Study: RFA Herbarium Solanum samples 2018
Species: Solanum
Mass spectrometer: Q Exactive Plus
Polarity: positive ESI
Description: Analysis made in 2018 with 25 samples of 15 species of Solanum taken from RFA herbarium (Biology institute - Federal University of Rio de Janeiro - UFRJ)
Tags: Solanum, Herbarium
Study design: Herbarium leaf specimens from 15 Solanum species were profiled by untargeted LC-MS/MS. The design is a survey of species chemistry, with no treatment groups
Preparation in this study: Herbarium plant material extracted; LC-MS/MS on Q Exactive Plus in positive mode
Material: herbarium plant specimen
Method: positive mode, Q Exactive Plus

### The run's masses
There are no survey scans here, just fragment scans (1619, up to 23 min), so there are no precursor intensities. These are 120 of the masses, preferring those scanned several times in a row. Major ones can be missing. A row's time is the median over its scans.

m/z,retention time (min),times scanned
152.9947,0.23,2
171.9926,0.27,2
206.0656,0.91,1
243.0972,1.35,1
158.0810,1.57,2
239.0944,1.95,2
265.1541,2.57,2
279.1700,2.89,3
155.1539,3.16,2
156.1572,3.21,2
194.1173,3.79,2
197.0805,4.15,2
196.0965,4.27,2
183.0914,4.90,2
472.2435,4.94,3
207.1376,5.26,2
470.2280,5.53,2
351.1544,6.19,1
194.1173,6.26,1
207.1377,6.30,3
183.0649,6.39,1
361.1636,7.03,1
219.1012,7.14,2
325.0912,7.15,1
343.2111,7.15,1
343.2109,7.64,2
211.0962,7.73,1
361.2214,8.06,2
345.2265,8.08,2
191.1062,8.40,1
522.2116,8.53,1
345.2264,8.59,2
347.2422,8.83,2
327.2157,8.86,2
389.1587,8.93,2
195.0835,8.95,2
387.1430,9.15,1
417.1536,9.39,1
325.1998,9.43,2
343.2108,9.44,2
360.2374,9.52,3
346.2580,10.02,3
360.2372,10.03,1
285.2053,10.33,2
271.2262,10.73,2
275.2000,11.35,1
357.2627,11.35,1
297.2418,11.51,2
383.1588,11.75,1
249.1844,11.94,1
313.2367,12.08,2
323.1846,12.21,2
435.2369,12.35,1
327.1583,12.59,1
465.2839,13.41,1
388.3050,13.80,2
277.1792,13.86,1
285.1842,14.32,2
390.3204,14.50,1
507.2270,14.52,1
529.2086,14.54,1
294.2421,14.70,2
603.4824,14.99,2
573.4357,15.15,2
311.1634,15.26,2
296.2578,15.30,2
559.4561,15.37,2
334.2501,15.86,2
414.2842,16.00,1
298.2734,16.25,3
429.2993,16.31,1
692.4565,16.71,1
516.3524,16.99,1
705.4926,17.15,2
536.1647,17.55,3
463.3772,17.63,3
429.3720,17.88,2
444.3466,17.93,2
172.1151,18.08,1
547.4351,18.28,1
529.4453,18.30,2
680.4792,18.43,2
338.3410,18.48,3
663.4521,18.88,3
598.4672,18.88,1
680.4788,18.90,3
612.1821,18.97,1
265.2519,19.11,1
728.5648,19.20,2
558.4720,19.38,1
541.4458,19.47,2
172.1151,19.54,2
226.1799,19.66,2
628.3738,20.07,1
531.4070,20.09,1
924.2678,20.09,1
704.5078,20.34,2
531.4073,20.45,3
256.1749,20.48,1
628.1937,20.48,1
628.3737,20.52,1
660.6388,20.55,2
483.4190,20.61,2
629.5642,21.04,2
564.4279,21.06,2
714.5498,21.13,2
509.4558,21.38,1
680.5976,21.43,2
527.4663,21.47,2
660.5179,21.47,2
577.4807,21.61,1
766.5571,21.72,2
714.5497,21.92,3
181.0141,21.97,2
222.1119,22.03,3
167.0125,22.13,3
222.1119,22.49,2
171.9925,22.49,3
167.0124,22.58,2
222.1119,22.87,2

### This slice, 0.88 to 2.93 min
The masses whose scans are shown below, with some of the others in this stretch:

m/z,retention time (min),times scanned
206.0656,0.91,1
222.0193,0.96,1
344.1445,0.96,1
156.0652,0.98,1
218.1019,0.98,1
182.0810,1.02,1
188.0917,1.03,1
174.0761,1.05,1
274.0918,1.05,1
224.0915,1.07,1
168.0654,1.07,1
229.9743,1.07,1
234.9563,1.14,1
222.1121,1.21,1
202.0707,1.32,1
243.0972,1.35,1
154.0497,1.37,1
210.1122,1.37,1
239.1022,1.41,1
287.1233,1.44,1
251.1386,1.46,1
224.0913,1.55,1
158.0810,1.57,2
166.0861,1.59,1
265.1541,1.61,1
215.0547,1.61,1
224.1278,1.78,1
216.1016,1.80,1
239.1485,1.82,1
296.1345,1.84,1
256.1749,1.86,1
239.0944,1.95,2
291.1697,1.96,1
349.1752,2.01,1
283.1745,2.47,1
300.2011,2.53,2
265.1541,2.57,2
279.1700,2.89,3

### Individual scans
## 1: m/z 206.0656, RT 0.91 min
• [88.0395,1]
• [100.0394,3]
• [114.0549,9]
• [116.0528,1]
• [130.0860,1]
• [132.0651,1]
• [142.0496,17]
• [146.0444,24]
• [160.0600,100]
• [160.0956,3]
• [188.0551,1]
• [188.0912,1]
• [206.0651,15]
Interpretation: C7H12NO6+; most likely C7H11NO6 as [M+H]+. No structure assigned.
Assigned peaks:
m/z 206.0651 C7H12NO6+ (precursor)
m/z 160.0600 C6H10NO4+ loss of CH2O2
m/z 146.0444 C5H8NO4+ loss of C2H4O2
m/z 142.0496 C6H8NO3+ loss of CH2O2 + H2O
m/z 114.0549 C5H8NO2+ loss of C2H4O4

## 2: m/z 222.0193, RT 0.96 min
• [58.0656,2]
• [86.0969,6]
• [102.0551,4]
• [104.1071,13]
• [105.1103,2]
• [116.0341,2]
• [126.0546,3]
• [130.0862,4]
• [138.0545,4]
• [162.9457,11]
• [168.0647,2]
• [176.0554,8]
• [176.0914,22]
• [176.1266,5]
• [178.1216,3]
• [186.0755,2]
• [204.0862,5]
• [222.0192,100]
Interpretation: Tentative composition C5H13KNO4S+. This spectrum alone may not be enough to confirm it.

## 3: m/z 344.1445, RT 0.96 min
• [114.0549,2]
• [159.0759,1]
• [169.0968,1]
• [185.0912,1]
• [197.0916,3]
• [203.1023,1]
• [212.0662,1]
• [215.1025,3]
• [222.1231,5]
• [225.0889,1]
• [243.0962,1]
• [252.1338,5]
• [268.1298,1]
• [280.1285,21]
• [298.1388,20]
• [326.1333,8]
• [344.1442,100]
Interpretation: Level 4: C14H21N3O7 | [M+H]+.
Assigned peaks:
m/z 344.1442 C14H22N3O7+ (precursor)
m/z 326.1333 C14H20N3O6+ loss of H2O
m/z 298.1388 C13H20N3O5+ loss of CH2O2
m/z 280.1285 C13H18N3O4+ loss of CH2O2 + H2O
m/z 268.1298 C12H18N3O4+ loss of C2H4O3
m/z 252.1338 C12H18N3O3+ loss of C2H4O4
m/z 222.1231 C11H16N3O2+
m/z 215.1025 C9H15N2O4+
m/z 212.0662 C8H10N3O4+
m/z 197.0916 C9H13N2O3+
m/z 114.0549 C5H8NO2+

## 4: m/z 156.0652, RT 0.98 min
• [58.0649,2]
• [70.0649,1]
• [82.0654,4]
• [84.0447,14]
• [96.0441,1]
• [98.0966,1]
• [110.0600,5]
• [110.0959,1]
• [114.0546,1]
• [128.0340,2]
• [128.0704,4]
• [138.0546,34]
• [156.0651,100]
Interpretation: Composition C7H10NO3+; not identified further.
Assigned peaks:
m/z 156.0651 C7H10NO3+ (precursor)
m/z 138.0546 C7H8NO2+ loss of H2O
m/z 128.0704 C6H10NO2+ loss of CO
m/z 128.0340 C5H6NO3+ loss of C2H4
m/z 110.0600 C6H8NO+ loss of CH2O2
m/z 84.0447 C4H6NO+ loss of C3H4O2
m/z 82.0654 C5H8N+ loss of C2H2O3
m/z 58.0649 C3H8N+ loss of C4H2O3

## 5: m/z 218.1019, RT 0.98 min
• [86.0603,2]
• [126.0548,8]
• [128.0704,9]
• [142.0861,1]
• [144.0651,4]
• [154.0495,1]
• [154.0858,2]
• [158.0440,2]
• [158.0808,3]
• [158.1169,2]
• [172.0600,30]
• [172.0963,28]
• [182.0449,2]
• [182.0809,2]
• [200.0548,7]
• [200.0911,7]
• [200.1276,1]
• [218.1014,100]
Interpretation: C9H16NO5+; most likely C9H15NO5 as [M+H]+. No structure assigned.
Structure candidates for C9H15NO5 [M+H]+, most likely first:
CCC(C(=O)O)N1CC(O)CC1C(=O)O, p=0.17
CC(O)C(C(=O)O)N1CCCC1C(=O)O (in silico), p=0.04
not listed, p=0.79
Assigned peaks:
m/z 218.1014 C9H16NO5+ (precursor)
m/z 200.0911 C9H14NO4+ loss of H2O
m/z 182.0809 C9H12NO3+ loss of 2 H2O
m/z 172.0963 C8H14NO3+ loss of CH2O2
m/z 172.0600 C7H10NO4+ loss of C2H6O
m/z 158.0808 C7H12NO3+ loss of C2H4O2
m/z 158.0440 C6H8NO4+ loss of C3H8O
m/z 154.0858 C8H12NO2+ loss of CH2O2 + H2O
m/z 154.0495 C7H8NO3+
m/z 144.0651 C6H10NO3+ loss of C3H6O2
m/z 142.0861 C7H12NO2+ loss of C2H4O3
m/z 128.0704 C6H10NO2+ loss of C3H6O3
m/z 126.0548 C6H8NO2+ loss of C3H8O3
m/z 86.0603 C4H8NO+

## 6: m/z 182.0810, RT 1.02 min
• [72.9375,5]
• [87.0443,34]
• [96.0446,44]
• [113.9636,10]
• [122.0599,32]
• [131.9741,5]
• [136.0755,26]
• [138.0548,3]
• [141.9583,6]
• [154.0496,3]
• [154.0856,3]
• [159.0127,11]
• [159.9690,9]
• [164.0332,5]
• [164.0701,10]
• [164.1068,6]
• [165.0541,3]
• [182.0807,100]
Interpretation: Composition C9H12NO3+; not identified further.
Assigned peaks:
m/z 182.0807 C9H12NO3+ (precursor)
m/z 165.0541 C9H9O3+ loss of NH3
m/z 164.0701 C9H10NO2+ loss of H2O
m/z 154.0856 C8H12NO2+ loss of CO
m/z 154.0496 C7H8NO3+ loss of C2H4
m/z 138.0548 C7H8NO2+ loss of C2H4O
m/z 136.0755 C8H10NO+ loss of CH2O2
m/z 122.0599 C7H8NO+ loss of C2H4O2
m/z 96.0446 C5H6NO+ loss of C4H6O2
m/z 87.0443 C4H7O2+ loss of C5H5NO

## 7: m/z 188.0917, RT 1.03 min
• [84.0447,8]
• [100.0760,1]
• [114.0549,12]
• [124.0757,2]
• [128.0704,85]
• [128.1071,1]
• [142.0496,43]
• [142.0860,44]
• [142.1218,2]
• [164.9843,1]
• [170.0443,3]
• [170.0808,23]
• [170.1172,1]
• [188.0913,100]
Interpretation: C8H14NO4+; most likely C8H13NO4 as [M+H]+. No structure assigned.
Structure candidates for C8H13NO4 [M+H]+, most likely first:
1-(2-carboxyethyl)pyrrolidine-2-carboxylic acid, O=C(O)CCN1CCCC1C(=O)O, p=0.50
not listed, p=0.50
Assigned peaks:
m/z 188.0913 C8H14NO4+ (precursor)
m/z 170.0808 C8H12NO3+ loss of H2O
m/z 142.0860 C7H12NO2+ loss of CH2O2
m/z 142.0496 C6H8NO3+ loss of C2H6O
m/z 128.0704 C6H10NO2+ loss of C2H4O2
m/z 114.0549 C5H8NO2+ loss of C3H6O2
m/z 84.0447 C4H6NO+

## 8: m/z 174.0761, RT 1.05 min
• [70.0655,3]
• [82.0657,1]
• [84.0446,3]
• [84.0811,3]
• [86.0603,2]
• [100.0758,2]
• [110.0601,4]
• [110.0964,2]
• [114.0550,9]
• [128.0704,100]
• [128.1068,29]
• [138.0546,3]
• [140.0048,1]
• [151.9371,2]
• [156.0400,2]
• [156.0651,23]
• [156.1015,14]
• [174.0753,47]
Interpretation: Composition C7H12NO4+; not identified further.
Assigned peaks:
m/z 174.0753 C7H12NO4+ (precursor)
m/z 156.0651 C7H10NO3+ loss of H2O
m/z 128.0704 C6H10NO2+ loss of CH2O2
m/z 114.0550 C5H8NO2+ loss of C2H4O2
m/z 110.0601 C6H8NO+ loss of CH2O2 + H2O

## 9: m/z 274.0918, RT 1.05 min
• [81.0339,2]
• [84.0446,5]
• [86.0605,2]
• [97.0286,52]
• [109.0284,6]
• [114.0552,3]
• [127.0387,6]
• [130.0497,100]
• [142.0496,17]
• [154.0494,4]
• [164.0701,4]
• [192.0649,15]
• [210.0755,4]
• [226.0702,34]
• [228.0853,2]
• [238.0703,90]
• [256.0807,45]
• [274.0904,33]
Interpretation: Composition C11H16NO7+; not identified further. Class: Carboxylic acids and derivatives.
Structure candidates for C11H17NO8 [M+H-H2O]+, most likely first:
N-Fructosyl pyroglutamate, O=C(O)C1CCC(=O)N1CC1(O)OC(CO)C(O)C1O, p=0.12
O=C(O)C1CCC(=O)N1CC1(O)OCC(O)C(O)C1O, p=0.07
O=C(CN1C(=O)CCC1C(=O)O)C(O)C(O)C(O)CO, p=0.04
not listed, p=0.77
Assigned peaks:
m/z 274.0904 C11H16NO7+ (precursor)
m/z 256.0807 C11H14NO6+ loss of H2O
m/z 238.0703 C11H12NO5+ loss of 2 H2O
m/z 226.0702 C10H12NO5+ loss of CH4O2
m/z 192.0649 C10H10NO3+
m/z 164.0701 C9H10NO2+
m/z 142.0496 C6H8NO3+
m/z 130.0497 C5H8NO3+
m/z 127.0387 C6H7O3+
m/z 109.0284 C6H5O2+
m/z 97.0286 C5H5O2+
m/z 84.0446 C4H6NO+

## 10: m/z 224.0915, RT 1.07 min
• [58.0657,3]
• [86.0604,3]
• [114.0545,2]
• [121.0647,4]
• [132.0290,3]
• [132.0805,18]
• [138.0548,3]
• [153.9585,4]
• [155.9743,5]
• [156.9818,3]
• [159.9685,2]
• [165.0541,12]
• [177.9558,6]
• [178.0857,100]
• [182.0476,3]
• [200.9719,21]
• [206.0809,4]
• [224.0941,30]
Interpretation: C11H14NO4+; most likely C11H13NO4 as [M+H]+. No structure assigned. Class: Carboxylic acids and derivatives.
Assigned peaks:
m/z 224.0941 C11H14NO4+ (precursor)
m/z 178.0857 C10H12NO2+ loss of CH2O2
m/z 165.0541 C9H9O3+ loss of C2H5NO
m/z 132.0805 C9H10N+ loss of C2H4O4

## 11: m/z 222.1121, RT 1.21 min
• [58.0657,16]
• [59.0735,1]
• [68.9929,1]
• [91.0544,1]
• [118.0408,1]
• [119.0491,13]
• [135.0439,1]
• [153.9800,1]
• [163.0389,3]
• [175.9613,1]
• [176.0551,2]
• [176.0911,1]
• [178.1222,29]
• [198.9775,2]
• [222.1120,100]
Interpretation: Composition C12H16NO3+; not identified further.
Structure candidates for C12H16NO3 [M]+, most likely first:
C[N+](C)(C)CC(=O)c1ccc(C(=O)O)cc1 (in silico), p=0.09
C[N+](C)(C)C(C(=O)O)C(=O)c1ccccc1 (in silico), p=0.07
not listed, p=0.84
Assigned peaks:
m/z 222.1120 C12H16NO3+ (precursor)
m/z 178.1222 C11H16NO+ loss of CO2
m/z 163.0389 C9H7O3+ loss of C3H9N
m/z 135.0439 C8H7O2+ loss of C4H9NO
m/z 119.0491 C8H7O+
m/z 91.0544 C7H7+
m/z 58.0657 C3H8N+

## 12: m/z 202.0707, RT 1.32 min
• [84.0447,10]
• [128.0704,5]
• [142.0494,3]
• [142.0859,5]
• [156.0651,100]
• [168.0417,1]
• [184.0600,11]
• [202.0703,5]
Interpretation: C8H12NO5+; most likely C8H11NO5 as [M+H]+. No structure assigned.
Structure candidates for C8H11NO5 [M+H]+, most likely first:
1-(1-carboxyethyl)-5-oxopyrrolidine-2-carboxylic acid, CC(C(=O)O)N1C(=O)CCC1C(=O)O, p=0.43
1-(2-carboxyethyl)-5-oxopyrrolidine-2-carboxylic acid, O=C(O)CCN1C(=O)CCC1C(=O)O, p=0.05
not listed, p=0.52
Assigned peaks:
m/z 202.0703 C8H12NO5+ (precursor)
m/z 184.0600 C8H10NO4+ loss of H2O
m/z 156.0651 C7H10NO3+ loss of CH2O2
m/z 128.0704 C6H10NO2+ loss of C2H2O3
m/z 84.0447 C4H6NO+

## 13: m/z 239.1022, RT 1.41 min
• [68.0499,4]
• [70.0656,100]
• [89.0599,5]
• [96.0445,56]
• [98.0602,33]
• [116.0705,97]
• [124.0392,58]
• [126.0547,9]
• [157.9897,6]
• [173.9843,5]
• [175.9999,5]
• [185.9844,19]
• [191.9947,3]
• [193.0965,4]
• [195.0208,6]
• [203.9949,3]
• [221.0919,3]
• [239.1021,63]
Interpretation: C11H15N2O4+; most likely C11H14N2O4 as [M+H]+. No structure assigned.
Assigned peaks:
m/z 239.1021 C11H15N2O4+ (precursor)
m/z 193.0965 C10H13N2O2+ loss of CH2O2
m/z 126.0547 C6H8NO2+
m/z 124.0392 C6H6NO2+
m/z 116.0705 C5H10NO2+
m/z 98.0602 C5H8NO+
m/z 96.0445 C5H6NO+
m/z 89.0599 C4H9O2+
m/z 70.0656 C4H8N+
m/z 68.0499 C4H6N+

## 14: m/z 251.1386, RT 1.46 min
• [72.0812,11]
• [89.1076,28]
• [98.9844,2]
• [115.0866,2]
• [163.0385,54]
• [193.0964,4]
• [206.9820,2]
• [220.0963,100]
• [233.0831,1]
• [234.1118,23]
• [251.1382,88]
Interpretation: [M+H]+ of C13H18N2O3; best candidate, uncertain: Caffeoyl putrescin, NCCCCNC(=O)C=Cc1ccc(O)c(O)c1.
Structure candidates for C13H18N2O3 [M+H]+, most likely first:
Caffeoyl putrescin, NCCCCNC(=O)C=Cc1ccc(O)c(O)c1, p=0.59
not listed, p=0.41
Assigned peaks:
m/z 251.1382 C13H19N2O3+ (precursor)
m/z 234.1118 C13H16NO3+ loss of NH3
m/z 220.0963 C12H14NO3+ loss of CH5N
m/z 163.0385 C9H7O3+ loss of C4H12N2
m/z 89.1076 C4H13N2+
m/z 72.0812 C4H10N+

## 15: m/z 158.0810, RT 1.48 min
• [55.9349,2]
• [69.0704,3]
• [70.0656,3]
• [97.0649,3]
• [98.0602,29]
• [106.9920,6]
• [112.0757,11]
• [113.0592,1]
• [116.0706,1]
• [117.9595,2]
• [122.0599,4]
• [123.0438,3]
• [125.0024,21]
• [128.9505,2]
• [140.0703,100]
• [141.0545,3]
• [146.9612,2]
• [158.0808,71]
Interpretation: C7H12NO3+; most likely C7H11NO3 as [M+H]+. No structure assigned.
Assigned peaks:
m/z 158.0808 C7H12NO3+ (precursor)
m/z 140.0703 C7H10NO2+ loss of H2O
m/z 112.0757 C6H10NO+ loss of CH2O2
m/z 98.0602 C5H8NO+ loss of C2H4O2

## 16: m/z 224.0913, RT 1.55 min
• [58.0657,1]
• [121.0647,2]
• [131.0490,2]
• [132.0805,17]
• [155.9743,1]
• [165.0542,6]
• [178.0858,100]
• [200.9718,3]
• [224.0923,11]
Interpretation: C11H14NO4+; most likely C11H13NO4 as [M+H]+. No structure assigned.
Structure candidates for C11H13NO4 [M+H]+, most likely first:
2-(carboxymethylamino)-3-phenylpropanoic acid, O=C(O)CNC(Cc1ccccc1)C(=O)O, p=0.35
not listed, p=0.65
Assigned peaks:
m/z 224.0923 C11H14NO4+ (precursor)
m/z 178.0858 C10H12NO2+ loss of CH2O2
m/z 165.0542 C9H9O3+ loss of C2H5NO
m/z 132.0805 C9H10N+ loss of C2H4O4

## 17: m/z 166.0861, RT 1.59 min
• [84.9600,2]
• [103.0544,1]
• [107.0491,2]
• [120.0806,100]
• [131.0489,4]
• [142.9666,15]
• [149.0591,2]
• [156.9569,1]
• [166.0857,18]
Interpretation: Composition C9H12NO2+; not identified further.
Assigned peaks:
m/z 166.0857 C9H12NO2+ (precursor)
m/z 131.0489 C9H7O+ loss of H2O + NH3
m/z 120.0806 C8H10N+ loss of CH2O2

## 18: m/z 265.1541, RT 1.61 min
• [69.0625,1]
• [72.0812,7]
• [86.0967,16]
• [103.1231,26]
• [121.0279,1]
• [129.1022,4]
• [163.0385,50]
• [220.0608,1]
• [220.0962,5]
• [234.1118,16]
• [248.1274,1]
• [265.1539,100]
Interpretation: C14H21N2O3+; most likely C14H20N2O3 as [M+H]+. No structure assigned. Class: Cinnamic acids and derivatives.
Structure candidates for C14H20N2O3 [M+H]+, most likely first:
CNCCCCNC(=O)C=Cc1ccc(O)c(O)c1 (in silico), p=0.11
N-(5-aminopentyl)-3-(3,4-dihydroxyphenyl)prop-2-enamide, NCCCCCNC(=O)C=Cc1ccc(O)c(O)c1 (in silico), p=0.09
not listed, p=0.80
Assigned peaks:
m/z 265.1539 C14H21N2O3+ (precursor)
m/z 234.1118 C13H16NO3+ loss of CH5N
m/z 220.0962 C12H14NO3+ loss of C2H7N
m/z 163.0385 C9H7O3+
m/z 129.1022 C6H13N2O+
m/z 103.1231 C5H15N2+
m/z 86.0967 C5H12N+
m/z 72.0812 C4H10N+

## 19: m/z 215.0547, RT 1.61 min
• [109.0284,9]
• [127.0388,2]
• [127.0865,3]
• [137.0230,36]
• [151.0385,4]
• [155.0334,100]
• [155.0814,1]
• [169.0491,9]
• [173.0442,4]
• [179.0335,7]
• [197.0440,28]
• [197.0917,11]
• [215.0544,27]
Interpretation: C9H11O6+; most likely C9H10O6 as [M+H]+. No structure assigned.
Structure candidates for C9H10O6 [M+H]+, most likely first:
2-(3-hydroxy-5-oxo-4-propanoyl-2H-furan-2-yl)acetic acid, CCC(=O)C1=C(O)C(CC(=O)O)OC1=O, p=0.06
4-(carboxymethyl)cyclopentene-1,3-dicarboxylic acid, O=C(O)CC1CC(C(=O)O)=CC1C(=O)O, p=0.05
O=C(O)CCC1=CC(CC(=O)O)OC1=O (in silico), p=0.04
not listed, p=0.85
Assigned peaks:
m/z 215.0544 C9H11O6+ (precursor)
m/z 197.0440 C9H9O5+ loss of H2O
m/z 179.0335 C9H7O4+ loss of 2 H2O
m/z 173.0442 C7H9O5+ loss of C2H2O
m/z 169.0491 C8H9O4+ loss of CH2O2
m/z 155.0334 C7H7O4+ loss of C2H4O2
m/z 151.0385 C8H7O3+ loss of CH2O2 + H2O
m/z 137.0230 C7H5O3+ loss of C2H6O3
m/z 109.0284 C6H5O2+

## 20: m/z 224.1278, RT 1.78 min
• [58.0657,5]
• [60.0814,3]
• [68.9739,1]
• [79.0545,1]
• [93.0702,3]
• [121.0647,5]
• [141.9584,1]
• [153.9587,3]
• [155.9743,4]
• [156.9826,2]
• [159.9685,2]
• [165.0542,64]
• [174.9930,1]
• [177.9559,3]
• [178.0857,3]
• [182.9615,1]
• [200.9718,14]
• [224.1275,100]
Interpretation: Composition C12H18NO3+; not identified further.
Assigned peaks:
m/z 224.1275 C12H18NO3+ (precursor)
m/z 178.0857 C10H12NO2+ loss of C2H6O
m/z 165.0542 C9H9O3+ loss of C3H9N
m/z 121.0647 C8H9O+
m/z 93.0702 C7H9+
m/z 60.0814 C3H10N+
m/z 58.0657 C3H8N+

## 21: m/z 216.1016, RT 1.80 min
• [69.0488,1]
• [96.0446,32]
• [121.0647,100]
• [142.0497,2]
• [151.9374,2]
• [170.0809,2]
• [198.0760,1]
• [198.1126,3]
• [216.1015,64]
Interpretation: Tentative composition C13H14NO2+.
Assigned peaks:
m/z 216.1015 C13H14NO2+ (precursor)
m/z 121.0647 C8H9O+ loss of C5H5NO
m/z 96.0446 C5H6NO+

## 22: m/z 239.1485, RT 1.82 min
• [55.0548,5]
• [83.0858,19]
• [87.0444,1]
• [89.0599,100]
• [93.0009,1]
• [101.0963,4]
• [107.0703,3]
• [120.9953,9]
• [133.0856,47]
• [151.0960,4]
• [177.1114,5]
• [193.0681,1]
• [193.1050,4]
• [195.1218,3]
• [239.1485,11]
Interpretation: Composition C10H23O6+; not identified further. Class: Organooxygen compounds.
Assigned peaks:
m/z 239.1485 C10H23O6+ (precursor)
m/z 177.1114 C8H17O4+ loss of C2H6O2
m/z 133.0856 C6H13O3+
m/z 89.0599 C4H9O2+
m/z 83.0858 C6H11+
m/z 55.0548 C4H7+

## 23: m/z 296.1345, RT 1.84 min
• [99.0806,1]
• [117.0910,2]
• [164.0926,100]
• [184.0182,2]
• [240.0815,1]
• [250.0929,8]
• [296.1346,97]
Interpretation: C12H18N5O4+; most likely C12H17N5O4 as [M+H]+. No structure assigned.
Structure candidates for C12H17N5O4 [M+H]+, most likely first:
N6,N6-Dimethyladenosine, CN(C)c1ncnc2c1ncn2C1OC(CO)C(O)C1O, p=0.49
n6-ethyladenosine, CCNc1ncnc2c1ncn2C1OC(CO)C(O)C1O, p=0.06
CNc1nc(C)nc2c1ncn2C1OC(CO)C(O)C1O, p=0.03
not listed, p=0.42
Assigned peaks:
m/z 296.1346 C12H18N5O4+ (precursor)
m/z 250.0929 C10H12N5O3+ loss of C2H6O
m/z 164.0926 C7H10N5+

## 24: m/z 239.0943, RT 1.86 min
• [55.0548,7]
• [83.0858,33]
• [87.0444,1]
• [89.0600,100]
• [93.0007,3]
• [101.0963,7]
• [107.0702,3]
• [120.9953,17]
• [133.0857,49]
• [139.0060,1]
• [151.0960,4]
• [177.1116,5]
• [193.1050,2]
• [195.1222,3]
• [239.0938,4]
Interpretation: C9H19O5S+; most likely C9H18O5S as [M+H]+. No structure assigned.
Assigned peaks:
m/z 239.0938 C9H19O5S+ (precursor)
m/z 177.1116 C8H17O4+ loss of CH2OS
m/z 133.0857 C6H13O3+
m/z 120.9953 C3H5O3S+
m/z 101.0963 C6H13O+
m/z 89.0600 C4H9O2+
m/z 83.0858 C6H11+
m/z 55.0548 C4H7+

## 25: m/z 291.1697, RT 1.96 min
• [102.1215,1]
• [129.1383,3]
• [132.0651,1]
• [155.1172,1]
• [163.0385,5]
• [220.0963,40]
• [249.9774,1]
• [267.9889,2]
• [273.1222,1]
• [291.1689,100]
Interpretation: C16H23N2O3+; most likely C16H22N2O3 as [M+H]+. No structure assigned. Class: Cinnamic acids and derivatives.
Structure candidates for C16H22N2O3 [M+H]+, most likely first:
O=C(C=Cc1ccc(O)c(O)c1)NCCCN1CCCC1 (in silico), p=0.20
not listed, p=0.80
Assigned peaks:
m/z 291.1689 C16H23N2O3+ (precursor)
m/z 220.0963 C12H14NO3+ loss of C4H9N
m/z 163.0385 C9H7O3+
m/z 129.1383 C7H17N2+

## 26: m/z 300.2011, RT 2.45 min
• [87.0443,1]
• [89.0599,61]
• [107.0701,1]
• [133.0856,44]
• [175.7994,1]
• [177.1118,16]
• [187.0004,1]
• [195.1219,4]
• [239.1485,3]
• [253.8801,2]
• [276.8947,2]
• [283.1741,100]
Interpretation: [M+NH4]+ of C12H26O7: Hexaethylene glycol, OCCOCCOCCOCCOCCOCCO.
Structure candidates for C12H26O7 [M+NH4]+, most likely first:
Hexaethylene glycol, OCCOCCOCCOCCOCCOCCO, p=0.94
not listed, p=0.06
Assigned peaks:
m/z 283.1741 C12H27O7+ loss of NH3
m/z 195.1219 C8H19O5+ (*OCCOCCOCCOCCO)
m/z 133.0856 C6H13O3+ (*CCOCCOCCO)
m/z 89.0599 C4H9O2+ (*CCOCCO)

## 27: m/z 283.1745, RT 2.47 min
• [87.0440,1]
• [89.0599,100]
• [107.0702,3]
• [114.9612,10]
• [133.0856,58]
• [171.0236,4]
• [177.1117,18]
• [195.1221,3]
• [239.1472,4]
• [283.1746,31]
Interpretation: [M+H]+, C12H26O7, OCCOCCOCCOCCOCCOCCO, Hexaethylene glycol [level 2].
Assigned peaks:
m/z 283.1746 C12H27O7+ (precursor)
m/z 195.1221 C8H19O5+ (*OCCOCCOCCOCCO)
m/z 177.1117 C8H17O4+ (*CCOCCOCCOCCO)
m/z 133.0856 C6H13O3+ (*CCOCCOCCO)
m/z 89.0599 C4H9O2+ (*CCOCCO)
m/z 87.0440 C4H7O2+

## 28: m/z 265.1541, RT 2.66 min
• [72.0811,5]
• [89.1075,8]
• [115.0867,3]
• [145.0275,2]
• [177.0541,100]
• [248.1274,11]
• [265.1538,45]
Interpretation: C14H20N2O3, seen as [M+H]+. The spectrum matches Feruloylputrescine, COc1cc(C=CC(=O)NCCCCN)ccc1O (MSI level 2).
Assigned peaks:
m/z 265.1538 C14H21N2O3+ (precursor)
m/z 248.1274 C14H18NO3+ loss of NH3
m/z 177.0541 C10H9O3+ feruloyl acylium
m/z 145.0275 C9H5O2+
m/z 115.0867 C5H11N2O+ (*C(=O)NCCCCN)
m/z 89.1075 C4H13N2+ (*NCCCCN)
m/z 72.0811 C4H10N+ (*CCCCN)

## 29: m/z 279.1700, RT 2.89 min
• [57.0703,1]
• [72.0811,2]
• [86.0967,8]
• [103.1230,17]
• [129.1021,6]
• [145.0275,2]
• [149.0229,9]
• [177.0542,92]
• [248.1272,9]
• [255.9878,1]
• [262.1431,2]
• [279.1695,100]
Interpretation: C15H23N2O3+; most likely C15H22N2O3 as [M+H]+. No structure assigned.
Structure candidates for C15H22N2O3 [M+H]+, most likely first:
Feruloylcadaverine, COc1cc(C=CC(=O)NCCCCCN)ccc1O, p=0.26
CNCCCCNC(=O)C=Cc1ccc(O)c(OC)c1 (in silico), p=0.10
not listed, p=0.64
Assigned peaks:
m/z 279.1695 C15H23N2O3+ (precursor)
m/z 248.1272 C14H18NO3+ loss of CH5N
m/z 177.0542 C10H9O3+
m/z 149.0229 C8H5O3+
m/z 129.1021 C6H13N2O+
m/z 103.1230 C5H15N2+
m/z 86.0967 C5H12N+

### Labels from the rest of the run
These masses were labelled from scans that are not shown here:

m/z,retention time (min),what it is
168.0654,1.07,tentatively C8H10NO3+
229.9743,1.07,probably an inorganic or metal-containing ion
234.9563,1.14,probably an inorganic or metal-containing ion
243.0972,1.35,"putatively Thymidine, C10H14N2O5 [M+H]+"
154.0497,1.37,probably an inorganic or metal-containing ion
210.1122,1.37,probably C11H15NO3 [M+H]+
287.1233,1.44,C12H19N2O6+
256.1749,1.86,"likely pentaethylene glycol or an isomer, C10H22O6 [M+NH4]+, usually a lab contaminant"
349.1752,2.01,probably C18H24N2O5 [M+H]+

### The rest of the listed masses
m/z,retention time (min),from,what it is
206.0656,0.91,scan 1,probably C7H11NO6 [M+H]+
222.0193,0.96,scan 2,tentatively C5H13KNO4S+
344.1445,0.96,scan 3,probably C14H21N3O7 [M+H]+
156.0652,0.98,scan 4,C7H10NO3+
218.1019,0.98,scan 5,probably C9H15NO5 [M+H]+
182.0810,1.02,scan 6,C9H12NO3+
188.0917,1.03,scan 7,probably C8H13NO4 [M+H]+
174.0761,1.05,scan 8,C7H12NO4+
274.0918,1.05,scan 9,C11H16NO7+
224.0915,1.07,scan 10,probably C11H13NO4 [M+H]+
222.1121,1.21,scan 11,C12H16NO3+
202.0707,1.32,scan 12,probably C8H11NO5 [M+H]+
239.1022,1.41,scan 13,probably C11H14N2O4 [M+H]+
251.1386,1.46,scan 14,"tentatively Caffeoyl putrescin, C13H18N2O3 [M+H]+"
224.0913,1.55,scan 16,probably C11H13NO4 [M+H]+
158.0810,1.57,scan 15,probably C7H11NO3 [M+H]+
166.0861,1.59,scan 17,C9H12NO2+
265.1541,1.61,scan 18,probably C14H20N2O3 [M+H]+
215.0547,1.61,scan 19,probably C9H10O6 [M+H]+
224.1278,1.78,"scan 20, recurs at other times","C12H18NO3+ (perhaps background, or a peak's tail)"
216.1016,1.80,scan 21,tentatively C13H14NO2+
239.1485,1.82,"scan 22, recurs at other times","C10H23O6+ (perhaps background, or a peak's tail)"
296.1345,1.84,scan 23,probably C12H17N5O4 [M+H]+
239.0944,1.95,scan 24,probably C9H18O5S [M+H]+
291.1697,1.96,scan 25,probably C16H22N2O3 [M+H]+
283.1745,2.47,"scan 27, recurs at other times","putatively Hexaethylene glycol, C12H26O7 [M+H]+, usually a lab contaminant (perhaps background, or a peak's tail)"
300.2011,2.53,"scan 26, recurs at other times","Hexaethylene glycol, C12H26O7 [M+NH4]+, usually a lab contaminant (perhaps background, or a peak's tail)"
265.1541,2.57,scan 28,"putatively Feruloylputrescine, C14H20N2O3 [M+H]+"
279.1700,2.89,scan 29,probably C15H22N2O3 [M+H]+